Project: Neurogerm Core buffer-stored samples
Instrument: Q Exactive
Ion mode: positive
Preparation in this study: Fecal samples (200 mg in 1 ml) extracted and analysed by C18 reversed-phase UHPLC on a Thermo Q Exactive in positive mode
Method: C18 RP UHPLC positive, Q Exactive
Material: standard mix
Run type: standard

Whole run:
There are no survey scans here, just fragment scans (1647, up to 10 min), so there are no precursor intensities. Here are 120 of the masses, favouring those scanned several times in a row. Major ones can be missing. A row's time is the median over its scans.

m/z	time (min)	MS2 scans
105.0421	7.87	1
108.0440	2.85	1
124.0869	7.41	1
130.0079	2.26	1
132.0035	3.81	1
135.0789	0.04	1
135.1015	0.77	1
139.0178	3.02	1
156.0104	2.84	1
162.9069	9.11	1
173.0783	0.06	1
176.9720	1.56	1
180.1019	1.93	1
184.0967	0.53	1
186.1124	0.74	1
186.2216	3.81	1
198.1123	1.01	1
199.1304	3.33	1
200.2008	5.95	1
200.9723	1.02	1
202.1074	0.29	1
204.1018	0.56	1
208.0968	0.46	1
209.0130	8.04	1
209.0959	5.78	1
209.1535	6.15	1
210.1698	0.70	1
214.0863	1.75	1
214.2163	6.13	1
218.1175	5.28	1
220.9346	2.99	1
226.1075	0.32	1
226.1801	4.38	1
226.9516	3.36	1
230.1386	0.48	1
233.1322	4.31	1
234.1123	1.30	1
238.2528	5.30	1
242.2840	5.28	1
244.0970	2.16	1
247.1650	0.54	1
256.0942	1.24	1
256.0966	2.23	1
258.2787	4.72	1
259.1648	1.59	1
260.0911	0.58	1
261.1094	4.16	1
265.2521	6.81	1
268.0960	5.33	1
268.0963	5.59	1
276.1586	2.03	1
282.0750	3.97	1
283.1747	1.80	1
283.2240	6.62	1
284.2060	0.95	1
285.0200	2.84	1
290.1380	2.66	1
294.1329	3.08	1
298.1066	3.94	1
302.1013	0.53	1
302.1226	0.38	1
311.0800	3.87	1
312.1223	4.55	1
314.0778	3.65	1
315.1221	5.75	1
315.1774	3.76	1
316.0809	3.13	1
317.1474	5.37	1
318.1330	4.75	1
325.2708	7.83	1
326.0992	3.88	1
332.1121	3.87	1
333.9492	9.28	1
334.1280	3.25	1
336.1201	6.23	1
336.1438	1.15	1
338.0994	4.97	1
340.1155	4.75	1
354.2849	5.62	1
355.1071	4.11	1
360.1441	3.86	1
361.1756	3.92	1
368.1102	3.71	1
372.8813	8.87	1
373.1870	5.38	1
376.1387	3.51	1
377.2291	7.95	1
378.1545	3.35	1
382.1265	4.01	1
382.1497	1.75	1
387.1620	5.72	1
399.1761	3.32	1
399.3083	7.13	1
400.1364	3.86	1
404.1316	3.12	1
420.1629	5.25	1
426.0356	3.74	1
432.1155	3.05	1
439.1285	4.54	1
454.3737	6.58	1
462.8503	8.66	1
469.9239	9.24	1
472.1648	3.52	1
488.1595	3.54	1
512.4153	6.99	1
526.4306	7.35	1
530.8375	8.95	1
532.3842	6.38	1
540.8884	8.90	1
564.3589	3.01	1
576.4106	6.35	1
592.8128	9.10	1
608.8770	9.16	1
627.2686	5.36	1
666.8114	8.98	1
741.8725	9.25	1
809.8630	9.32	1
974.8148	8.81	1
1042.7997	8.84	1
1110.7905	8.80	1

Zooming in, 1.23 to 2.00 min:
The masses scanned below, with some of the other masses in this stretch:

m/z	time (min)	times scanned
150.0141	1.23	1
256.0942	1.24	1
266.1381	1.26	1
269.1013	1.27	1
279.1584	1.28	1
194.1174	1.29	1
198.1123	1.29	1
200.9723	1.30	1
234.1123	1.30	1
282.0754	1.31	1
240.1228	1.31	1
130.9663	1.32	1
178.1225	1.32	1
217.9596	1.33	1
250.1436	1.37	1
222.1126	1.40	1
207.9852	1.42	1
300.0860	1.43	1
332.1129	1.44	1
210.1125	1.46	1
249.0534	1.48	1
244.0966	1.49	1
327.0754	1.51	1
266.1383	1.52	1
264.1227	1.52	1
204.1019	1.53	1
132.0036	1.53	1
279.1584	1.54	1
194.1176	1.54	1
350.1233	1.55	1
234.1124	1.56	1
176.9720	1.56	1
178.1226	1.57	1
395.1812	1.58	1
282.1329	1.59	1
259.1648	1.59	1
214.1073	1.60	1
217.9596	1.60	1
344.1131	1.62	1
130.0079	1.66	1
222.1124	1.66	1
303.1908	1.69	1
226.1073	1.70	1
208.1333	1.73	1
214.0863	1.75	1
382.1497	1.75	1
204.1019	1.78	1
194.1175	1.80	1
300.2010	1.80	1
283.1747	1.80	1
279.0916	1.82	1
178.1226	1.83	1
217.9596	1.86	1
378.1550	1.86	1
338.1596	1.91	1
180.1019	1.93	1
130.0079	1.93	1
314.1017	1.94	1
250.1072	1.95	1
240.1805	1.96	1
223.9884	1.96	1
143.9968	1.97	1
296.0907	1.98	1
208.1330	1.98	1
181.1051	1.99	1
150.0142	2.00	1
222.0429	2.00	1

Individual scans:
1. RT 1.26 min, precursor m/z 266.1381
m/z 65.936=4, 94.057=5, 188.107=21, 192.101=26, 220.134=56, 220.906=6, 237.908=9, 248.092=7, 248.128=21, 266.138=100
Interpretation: Composition C14H20NO4+; not identified further.
Peak formulas, by exact mass:
  188.107: C12H14NO+ loss of C2H6O3
  192.101: C11H14NO2+ loss of C3H6O2
  220.134: C13H18NO2+ loss of CH2O2
  248.128: C14H18NO3+ loss of H2O
  266.138: C14H20NO4+ (precursor)

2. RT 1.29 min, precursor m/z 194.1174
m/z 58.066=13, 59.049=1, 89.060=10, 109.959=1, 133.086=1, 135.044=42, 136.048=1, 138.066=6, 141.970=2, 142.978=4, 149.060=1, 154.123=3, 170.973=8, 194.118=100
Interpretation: Composition C11H16NO2+; not identified further.
Peak formulas, by exact mass:
  58.066: C3H8N+
  135.044: C8H7O2+ loss of C3H9N
  194.118: C11H16NO2+ (precursor)
Candidates for C11H16NO2 [M]+, with the chance of each:
  15% (4-carboxyphenyl)methyl-trimethylazanium, C[N+](C)(C)Cc1ccc(C(=O)O)cc1
  7% C[N+](C)(C)CC(=O)c1ccc(O)cc1 (in silico)
  78% not listed

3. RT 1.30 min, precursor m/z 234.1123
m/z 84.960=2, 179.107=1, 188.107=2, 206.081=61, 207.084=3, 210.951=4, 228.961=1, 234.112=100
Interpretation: Best ion formula, uncertain: C13H16NO3+.
Peak formulas, by exact mass:
  206.081: C11H12NO3+ loss of C2H4
  234.112: C13H16NO3+ (precursor)

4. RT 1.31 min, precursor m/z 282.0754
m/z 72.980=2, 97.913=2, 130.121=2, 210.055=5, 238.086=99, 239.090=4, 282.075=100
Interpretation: C16H12NO4+; most likely C16H11NO4 as [M+H]+. No structure assigned.
Peak formulas, by exact mass:
  210.055: C13H8NO2+ loss of C3H4O2
  238.086: C15H12NO2+ loss of CO2
  282.075: C16H12NO4+ (precursor)

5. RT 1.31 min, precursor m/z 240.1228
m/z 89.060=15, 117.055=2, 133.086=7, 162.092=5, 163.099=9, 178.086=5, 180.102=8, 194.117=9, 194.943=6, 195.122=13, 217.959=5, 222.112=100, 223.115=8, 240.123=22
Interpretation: C12H18NO4+; most likely C12H17NO4 as [M+H]+. No structure assigned.
Peak formulas, by exact mass:
  89.060: C4H9O2+
  133.086: C6H13O3+
  162.092: C10H12NO+ loss of C2H6O3
  178.086: C10H12NO2+ loss of C2H6O2
  180.102: C10H14NO2+ loss of C2H4O2
  194.117: C11H16NO2+ loss of CH2O2
  222.112: C12H16NO3+ loss of H2O
  240.123: C12H18NO4+ (precursor)

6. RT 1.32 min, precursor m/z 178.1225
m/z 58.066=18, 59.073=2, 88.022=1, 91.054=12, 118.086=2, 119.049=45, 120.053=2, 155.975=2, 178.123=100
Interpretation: Composition C11H16NO+; not identified further.
Peak formulas, by exact mass:
  58.066: C3H8N+
  91.054: C7H7+ loss of C4H9NO
  119.049: C8H7O+ loss of C3H9N
  178.123: C11H16NO+ (precursor)
Candidates for C11H16NO [M]+, with the chance of each:
  34% (3-formylphenyl)methyl-trimethylazanium, C[N+](C)(C)Cc1cccc(C=O)c1
  27% (2-formylphenyl)methyl-trimethylazanium, C[N+](C)(C)Cc1ccccc1C=O
  16% trimethyl(phenacyl)azanium, C[N+](C)(C)CC(=O)c1ccccc1
  4% (4-formylphenyl)methyl-trimethylazanium, C[N+](C)(C)Cc1ccc(C=O)cc1
  19% not listed

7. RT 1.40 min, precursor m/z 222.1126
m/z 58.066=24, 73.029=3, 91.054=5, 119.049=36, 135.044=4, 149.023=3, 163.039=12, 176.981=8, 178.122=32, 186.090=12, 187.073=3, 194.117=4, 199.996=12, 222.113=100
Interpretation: Composition C12H16NO3+; not identified further.
Peak formulas, by exact mass:
  58.066: C3H8N+
  73.029: C3H5O2+
  91.054: C7H7+
  119.049: C8H7O+
  135.044: C8H7O2+ loss of C4H9NO
  149.023: C8H5O3+ loss of C4H11N
  163.039: C9H7O3+ loss of C3H9N
  178.122: C11H16NO+ loss of CO2
  194.117: C11H16NO2+ loss of CO
  222.113: C12H16NO3+ (precursor)
Candidates for C12H16NO3 [M]+, with the chance of each:
  10% C[N+](C)(C)CC(=O)c1ccc(C(=O)O)cc1 (in silico)
  10% C[N+](C)(C)C(C(=O)O)C(=O)c1ccccc1 (in silico)
  80% not listed

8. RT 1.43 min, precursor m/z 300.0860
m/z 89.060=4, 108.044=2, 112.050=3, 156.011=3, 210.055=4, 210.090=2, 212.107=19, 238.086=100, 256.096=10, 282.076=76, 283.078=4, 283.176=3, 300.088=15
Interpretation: C16H14NO5+; most likely C16H13NO5 as [M+H]+. No structure assigned.
Peak formulas, by exact mass:
  212.107: C14H14NO+ loss of C2O4
  238.086: C15H12NO2+ loss of CH2O3
  256.096: C15H14NO3+ loss of CO2
  282.076: C16H12NO4+ loss of H2O
  300.088: C16H14NO5+ (precursor)

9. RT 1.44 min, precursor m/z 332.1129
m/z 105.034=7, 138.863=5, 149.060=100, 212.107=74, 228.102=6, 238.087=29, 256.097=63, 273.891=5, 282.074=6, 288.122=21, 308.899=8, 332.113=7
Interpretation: Best ion formula, uncertain: C17H18NO6+.
Peak formulas, by exact mass:
  105.034: C7H5O+
  149.060: C9H9O2+
  212.107: C14H14NO+
  228.102: C14H14NO2+
  238.087: C15H12NO2+ loss of C2H6O4
  256.097: C15H14NO3+ loss of C2H4O3
  288.122: C16H18NO4+ loss of CO2
  332.113: C17H18NO6+ (precursor)

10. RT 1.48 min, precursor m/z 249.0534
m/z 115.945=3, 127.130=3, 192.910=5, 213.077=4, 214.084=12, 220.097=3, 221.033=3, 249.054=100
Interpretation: C11H10ClN4O+; most likely C11H9ClN4O as [M+H]+. No structure assigned.

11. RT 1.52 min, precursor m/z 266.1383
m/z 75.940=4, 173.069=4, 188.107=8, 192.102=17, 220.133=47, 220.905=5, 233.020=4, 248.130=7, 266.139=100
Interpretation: Composition C14H20NO4+; not identified further.
Peak formulas, by exact mass:
  188.107: C12H14NO+ loss of C2H6O3
  192.102: C11H14NO2+ loss of C3H6O2
  220.133: C13H18NO2+ loss of CH2O2
  266.139: C14H20NO4+ (precursor)

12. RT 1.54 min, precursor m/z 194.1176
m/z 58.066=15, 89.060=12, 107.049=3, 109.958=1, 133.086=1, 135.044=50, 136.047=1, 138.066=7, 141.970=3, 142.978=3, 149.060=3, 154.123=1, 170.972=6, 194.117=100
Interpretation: Composition C11H16NO2+; not identified further.
Peak formulas, by exact mass:
  58.066: C3H8N+
  107.049: C7H7O+ loss of C4H9NO
  135.044: C8H7O2+ loss of C3H9N
  149.060: C9H9O2+ loss of C2H7N
  194.117: C11H16NO2+ (precursor)
Candidates for C11H16NO2 [M]+, with the chance of each:
  15% (4-carboxyphenyl)methyl-trimethylazanium, C[N+](C)(C)Cc1ccc(C(=O)O)cc1
  7% C[N+](C)(C)CC(=O)c1ccc(O)cc1 (in silico)
  78% not listed

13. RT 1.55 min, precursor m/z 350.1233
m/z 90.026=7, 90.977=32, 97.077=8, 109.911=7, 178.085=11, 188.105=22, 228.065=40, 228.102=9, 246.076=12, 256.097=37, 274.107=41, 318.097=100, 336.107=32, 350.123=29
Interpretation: C17H20NO7+; most likely C17H19NO7 as [M+H]+. No structure assigned.
Peak formulas, by exact mass:
  178.085: C10H12NO2+
  228.065: C13H10NO3+
  228.102: C14H14NO2+
  246.076: C13H12NO4+
  256.097: C15H14NO3+ loss of C2H6O4
  274.107: C15H16NO4+ loss of C2H4O3
  318.097: C16H16NO6+ loss of CH4O
  336.107: C16H18NO7+ loss of CH2
  350.123: C17H20NO7+ (precursor)

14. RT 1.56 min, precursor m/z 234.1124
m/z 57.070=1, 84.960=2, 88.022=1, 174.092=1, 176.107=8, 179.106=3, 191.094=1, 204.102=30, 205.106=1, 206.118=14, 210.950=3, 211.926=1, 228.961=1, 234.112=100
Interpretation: Composition C13H16NO3+; not identified further.
Peak formulas, by exact mass:
  176.107: C11H14NO+ loss of C2H2O2
  179.106: C11H15O2+ loss of C2HNO
  204.102: C12H14NO2+ loss of CH2O
  206.118: C12H16NO2+ loss of CO
  234.112: C13H16NO3+ (precursor)

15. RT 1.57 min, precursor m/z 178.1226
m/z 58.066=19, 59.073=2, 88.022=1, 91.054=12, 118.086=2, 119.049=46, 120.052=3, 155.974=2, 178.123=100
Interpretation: Composition C11H16NO+; not identified further.
Peak formulas, by exact mass:
  58.066: C3H8N+
  91.054: C7H7+ loss of C4H9NO
  119.049: C8H7O+ loss of C3H9N
  178.123: C11H16NO+ (precursor)
Candidates for C11H16NO [M]+, with the chance of each:
  34% (3-formylphenyl)methyl-trimethylazanium, C[N+](C)(C)Cc1cccc(C=O)c1
  27% (2-formylphenyl)methyl-trimethylazanium, C[N+](C)(C)Cc1ccccc1C=O
  16% trimethyl(phenacyl)azanium, C[N+](C)(C)CC(=O)c1ccccc1
  4% (4-formylphenyl)methyl-trimethylazanium, C[N+](C)(C)Cc1ccc(C=O)cc1
  19% not listed

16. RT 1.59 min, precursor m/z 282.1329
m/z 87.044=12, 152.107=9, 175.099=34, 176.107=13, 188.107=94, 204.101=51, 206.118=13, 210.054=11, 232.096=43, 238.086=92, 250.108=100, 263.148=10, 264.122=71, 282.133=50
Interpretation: C14H20NO5+; most likely C14H19NO5 as [M+H]+. No structure assigned.
Peak formulas, by exact mass:
  87.044: C4H7O2+
  152.107: C9H14NO+
  175.099: C11H13NO+•
  176.107: C11H14NO+
  188.107: C12H14NO+ loss of C2H6O4
  204.101: C12H14NO2+ loss of C2H6O3
  206.118: C12H16NO2+ loss of C2H4O3
  232.096: C13H14NO3+
  250.108: C13H16NO4+ loss of CH4O
  264.122: C14H18NO4+ loss of H2O
  282.133: C14H20NO5+ (precursor)

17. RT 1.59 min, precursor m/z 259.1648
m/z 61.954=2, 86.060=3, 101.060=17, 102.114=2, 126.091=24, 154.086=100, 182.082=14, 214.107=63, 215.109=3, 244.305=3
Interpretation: Composition C12H23N2O4+; not identified further.
Peak formulas, by exact mass:
  101.060: C5H9O2+
  126.091: C7H12NO+
  154.086: C8H12NO2+
  182.082: C9H12NO3+
  214.107: C10H16NO4+ loss of C2H7N

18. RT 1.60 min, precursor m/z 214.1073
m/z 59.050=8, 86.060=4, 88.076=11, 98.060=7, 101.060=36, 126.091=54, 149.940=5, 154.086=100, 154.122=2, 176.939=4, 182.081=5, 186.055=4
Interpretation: C10H16NO4+; most likely C10H15NO4 as [M+H]+. No structure assigned.
Peak formulas, by exact mass:
  59.050: C3H7O+
  88.076: C4H10NO+
  98.060: C5H8NO+
  101.060: C5H9O2+
  126.091: C7H12NO+ loss of C3H4O3
  154.086: C8H12NO2+ loss of C2H4O2
  182.081: C9H12NO3+ loss of CH4O

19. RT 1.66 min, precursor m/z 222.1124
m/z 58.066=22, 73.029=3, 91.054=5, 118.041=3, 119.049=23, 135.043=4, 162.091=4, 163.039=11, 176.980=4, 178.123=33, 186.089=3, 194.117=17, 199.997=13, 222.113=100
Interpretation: Composition C12H16NO3+; not identified further.
Peak formulas, by exact mass:
  58.066: C3H8N+
  73.029: C3H5O2+
  91.054: C7H7+
  119.049: C8H7O+
  135.043: C8H7O2+ loss of C4H9NO
  162.091: C10H12NO+ loss of C2H4O2
  163.039: C9H7O3+ loss of C3H9N
  178.123: C11H16NO+ loss of CO2
  194.117: C11H16NO2+ loss of CO
  222.113: C12H16NO3+ (precursor)
Candidates for C12H16NO3 [M]+, with the chance of each:
  10% C[N+](C)(C)CC(=O)c1ccc(C(=O)O)cc1 (in silico)
  10% C[N+](C)(C)C(C(=O)O)C(=O)c1ccccc1 (in silico)
  80% not listed

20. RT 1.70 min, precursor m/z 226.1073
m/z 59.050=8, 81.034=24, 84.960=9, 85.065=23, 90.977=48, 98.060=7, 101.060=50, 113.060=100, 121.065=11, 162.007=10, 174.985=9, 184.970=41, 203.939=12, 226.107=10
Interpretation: Composition C11H16NO4+; not identified further.
Peak formulas, by exact mass:
  59.050: C3H7O+
  81.034: C5H5O+
  85.065: C5H9O+
  98.060: C5H8NO+
  101.060: C5H9O2+
  113.060: C6H9O2+
  121.065: C8H9O+
  226.107: C11H16NO4+ (precursor)

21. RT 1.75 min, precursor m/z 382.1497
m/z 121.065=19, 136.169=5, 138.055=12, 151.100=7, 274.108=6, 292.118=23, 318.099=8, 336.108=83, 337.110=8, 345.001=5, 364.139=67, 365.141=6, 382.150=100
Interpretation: C18H24NO8+; most likely C18H23NO8 as [M+H]+. No structure assigned.
Peak formulas, by exact mass:
  121.065: C8H9O+
  138.055: C7H8NO2+
  274.108: C15H16NO4+
  292.118: C15H18NO5+ loss of C3H6O3
  318.099: C16H16NO6+
  336.108: C16H18NO7+ loss of C2H6O
  364.139: C18H22NO7+ loss of H2O
  382.150: C18H24NO8+ (precursor)

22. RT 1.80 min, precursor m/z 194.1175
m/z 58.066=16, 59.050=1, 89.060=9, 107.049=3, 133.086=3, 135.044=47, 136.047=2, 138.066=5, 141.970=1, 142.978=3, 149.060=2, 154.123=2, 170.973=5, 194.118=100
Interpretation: Composition C11H16NO2+; not identified further.
Peak formulas, by exact mass:
  58.066: C3H8N+
  107.049: C7H7O+ loss of C4H9NO
  135.044: C8H7O2+ loss of C3H9N
  149.060: C9H9O2+ loss of C2H7N
  194.118: C11H16NO2+ (precursor)
Candidates for C11H16NO2 [M]+, with the chance of each:
  15% (4-carboxyphenyl)methyl-trimethylazanium, C[N+](C)(C)Cc1ccc(C(=O)O)cc1
  7% C[N+](C)(C)CC(=O)c1ccc(O)cc1 (in silico)
  78% not listed

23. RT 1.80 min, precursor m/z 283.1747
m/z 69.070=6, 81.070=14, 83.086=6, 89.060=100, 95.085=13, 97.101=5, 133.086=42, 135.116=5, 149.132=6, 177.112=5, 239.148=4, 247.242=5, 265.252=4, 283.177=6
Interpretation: Hexaethylene glycol, OCCOCCOCCOCCOCCOCCO; C12H26O7, [M+H]+. No standard was run. Likely class: Organooxygen compounds.
Peak formulas, by exact mass:
  69.070: C5H9+
  81.070: C6H9+
  83.086: C6H11+
  89.060: C4H9O2+
  95.085: C7H11+
  97.101: C7H13+
  133.086: C6H13O3+
  135.116: C10H15+
  149.132: C11H17+
  177.112: C8H17O4+
  283.177: C12H27O7+ (precursor)
Candidates for C12H26O7 [M+H]+, with the chance of each:
  92% Hexaethylene glycol, OCCOCCOCCOCCOCCOCCO
  8% not listed

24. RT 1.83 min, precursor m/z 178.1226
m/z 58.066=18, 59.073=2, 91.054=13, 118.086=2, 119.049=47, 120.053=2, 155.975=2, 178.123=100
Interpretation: Composition C11H16NO+; not identified further. Likely class: Benzene and substituted derivatives.
Peak formulas, by exact mass:
  58.066: C3H8N+
  91.054: C7H7+ loss of C4H9NO
  119.049: C8H7O+ loss of C3H9N
  178.123: C11H16NO+ (precursor)
Candidates for C11H16NO [M]+, with the chance of each:
  34% (3-formylphenyl)methyl-trimethylazanium, C[N+](C)(C)Cc1cccc(C=O)c1
  27% (2-formylphenyl)methyl-trimethylazanium, C[N+](C)(C)Cc1ccccc1C=O
  16% trimethyl(phenacyl)azanium, C[N+](C)(C)CC(=O)c1ccccc1
  4% (4-formylphenyl)methyl-trimethylazanium, C[N+](C)(C)Cc1ccc(C=O)cc1
  19% not listed

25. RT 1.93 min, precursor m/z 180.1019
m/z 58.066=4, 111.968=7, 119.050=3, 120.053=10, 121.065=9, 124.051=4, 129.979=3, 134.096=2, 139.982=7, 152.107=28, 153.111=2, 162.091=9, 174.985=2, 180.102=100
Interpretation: Composition C10H14NO2+; not identified further.
Peak formulas, by exact mass:
  58.066: C3H8N+
  119.050: C8H7O+ loss of C2H7NO
  121.065: C8H9O+ loss of C2H5NO
  124.051: C7H8O2+•
  134.096: C9H12N+ loss of CH2O2
  152.107: C9H14NO+ loss of CO
  162.091: C10H12NO+ loss of H2O
  180.102: C10H14NO2+ (precursor)

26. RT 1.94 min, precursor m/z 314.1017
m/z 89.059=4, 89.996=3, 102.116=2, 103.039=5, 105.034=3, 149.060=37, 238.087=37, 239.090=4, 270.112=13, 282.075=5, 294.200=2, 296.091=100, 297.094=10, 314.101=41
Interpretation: C17H16NO5+; most likely C17H15NO5 as [M+H]+. No structure assigned.
Peak formulas, by exact mass:
  103.039: C4H7O3+
  149.060: C9H9O2+
  238.087: C15H12NO2+ loss of C2H4O3
  270.112: C16H16NO3+ loss of CO2
  282.075: C16H12NO4+ loss of CH4O
  296.091: C17H14NO4+ loss of H2O
  314.101: C17H16NO5+ (precursor)

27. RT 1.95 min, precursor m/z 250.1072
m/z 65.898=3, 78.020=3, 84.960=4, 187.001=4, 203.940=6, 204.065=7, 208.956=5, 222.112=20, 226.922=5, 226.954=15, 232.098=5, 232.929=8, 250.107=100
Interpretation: Best ion formula, uncertain: C13H16NO4+.

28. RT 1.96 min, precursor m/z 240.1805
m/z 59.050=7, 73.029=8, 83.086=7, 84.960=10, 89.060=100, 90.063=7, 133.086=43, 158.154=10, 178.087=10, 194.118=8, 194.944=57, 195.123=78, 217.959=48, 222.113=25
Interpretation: C10H26NO5+; most likely C10H22O5 as [M+NH4]+. No structure assigned. Likely class: Organooxygen compounds.
Peak formulas, by exact mass:
  59.050: C3H7O+
  73.029: C3H5O2+
  83.086: C6H11+
  89.060: C4H9O2+
  158.154: C9H20NO+
  195.123: C8H19O5+ loss of C2H7N
Candidates for C10H22O5 [M+NH4]+, with the chance of each:
  28% 3,6,9,12-Tetraoxatetradecan-1-ol, CCOCCOCCOCCOCCO
  72% not listed

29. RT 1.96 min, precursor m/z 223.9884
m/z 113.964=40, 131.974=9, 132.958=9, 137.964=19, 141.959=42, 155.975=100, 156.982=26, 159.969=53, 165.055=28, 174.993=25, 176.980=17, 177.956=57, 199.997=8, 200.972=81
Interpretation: Likely inorganic or metal-containing ion.

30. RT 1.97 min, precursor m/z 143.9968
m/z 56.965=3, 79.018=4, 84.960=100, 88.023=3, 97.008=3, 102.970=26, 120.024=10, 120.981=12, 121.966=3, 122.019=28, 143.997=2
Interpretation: Likely inorganic or metal-containing ion.

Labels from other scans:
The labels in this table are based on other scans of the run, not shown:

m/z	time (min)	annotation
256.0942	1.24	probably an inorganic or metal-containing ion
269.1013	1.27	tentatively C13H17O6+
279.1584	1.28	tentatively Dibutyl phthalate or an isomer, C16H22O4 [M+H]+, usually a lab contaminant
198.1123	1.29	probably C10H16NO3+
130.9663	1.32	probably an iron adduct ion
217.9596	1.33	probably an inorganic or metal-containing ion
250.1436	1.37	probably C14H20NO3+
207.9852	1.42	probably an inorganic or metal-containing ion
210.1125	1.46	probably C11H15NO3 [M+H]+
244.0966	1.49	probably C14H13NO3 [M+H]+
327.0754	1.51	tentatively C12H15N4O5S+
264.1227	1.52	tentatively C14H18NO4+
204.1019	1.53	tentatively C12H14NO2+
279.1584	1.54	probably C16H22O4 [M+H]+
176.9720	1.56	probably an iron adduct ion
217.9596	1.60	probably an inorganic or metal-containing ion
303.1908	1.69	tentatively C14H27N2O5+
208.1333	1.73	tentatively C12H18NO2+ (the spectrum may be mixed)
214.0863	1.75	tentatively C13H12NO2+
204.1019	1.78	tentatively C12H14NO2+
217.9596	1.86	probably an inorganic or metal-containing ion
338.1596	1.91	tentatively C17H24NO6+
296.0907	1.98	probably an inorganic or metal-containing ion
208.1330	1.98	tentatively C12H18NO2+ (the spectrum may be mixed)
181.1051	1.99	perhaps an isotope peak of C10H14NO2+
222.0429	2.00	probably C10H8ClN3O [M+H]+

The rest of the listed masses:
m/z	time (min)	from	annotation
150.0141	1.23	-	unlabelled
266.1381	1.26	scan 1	C14H20NO4+
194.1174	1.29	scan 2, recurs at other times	C11H16NO2+ (perhaps background, or a peak's tail)
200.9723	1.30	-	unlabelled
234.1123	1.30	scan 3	tentatively C13H16NO3+
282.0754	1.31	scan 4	probably C16H11NO4 [M+H]+
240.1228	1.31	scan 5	probably C12H17NO4 [M+H]+
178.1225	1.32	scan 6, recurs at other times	C11H16NO+ (perhaps background, or a peak's tail)
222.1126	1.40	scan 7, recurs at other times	C12H16NO3+ (perhaps background, or a peak's tail)
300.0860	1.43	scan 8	probably C16H13NO5 [M+H]+
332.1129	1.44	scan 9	tentatively C17H18NO6+
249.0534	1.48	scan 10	probably C11H9ClN4O [M+H]+
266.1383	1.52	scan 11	C14H20NO4+
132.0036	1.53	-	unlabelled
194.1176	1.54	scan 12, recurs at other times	C11H16NO2+ (perhaps background, or a peak's tail)
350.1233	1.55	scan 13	probably C17H19NO7 [M+H]+
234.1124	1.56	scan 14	C13H16NO3+
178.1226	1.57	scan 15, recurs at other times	C11H16NO+ (perhaps background, or a peak's tail)
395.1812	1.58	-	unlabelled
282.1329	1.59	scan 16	probably C14H19NO5 [M+H]+
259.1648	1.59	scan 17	C12H23N2O4+
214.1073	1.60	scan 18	probably C10H15NO4 [M+H]+
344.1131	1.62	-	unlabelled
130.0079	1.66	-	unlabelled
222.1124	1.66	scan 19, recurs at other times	C12H16NO3+ (perhaps background, or a peak's tail)
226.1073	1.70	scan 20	C11H16NO4+
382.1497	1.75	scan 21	probably C18H23NO8 [M+H]+
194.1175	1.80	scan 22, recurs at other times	C11H16NO2+ (perhaps background, or a peak's tail)
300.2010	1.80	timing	probably [M+NH4]+ of the molecule that gives 283.1747 (Hexaethylene glycol), usually a lab contaminant
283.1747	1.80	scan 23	Hexaethylene glycol, C12H26O7 [M+H]+, usually a lab contaminant
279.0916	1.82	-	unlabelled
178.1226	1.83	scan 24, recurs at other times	C11H16NO+ (perhaps background, or a peak's tail)
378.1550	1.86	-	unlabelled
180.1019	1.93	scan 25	C10H14NO2+
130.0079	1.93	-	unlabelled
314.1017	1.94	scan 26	probably C17H15NO5 [M+H]+
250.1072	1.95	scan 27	tentatively C13H16NO4+
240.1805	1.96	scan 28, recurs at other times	probably C10H22O5 [M+NH4]+ (perhaps background, or a peak's tail)
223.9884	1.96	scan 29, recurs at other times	probably an inorganic or metal-containing ion (perhaps background, or a peak's tail)
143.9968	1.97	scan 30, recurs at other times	probably an inorganic or metal-containing ion (perhaps background, or a peak's tail)
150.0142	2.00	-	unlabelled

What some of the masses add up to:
- At 1.80 min, 2 masses probably come from one molecule, Hexaethylene glycol (C12H26O7), usually a lab contaminant: 283.1747 [M+H]+ and 300.2010 [M+NH4]+.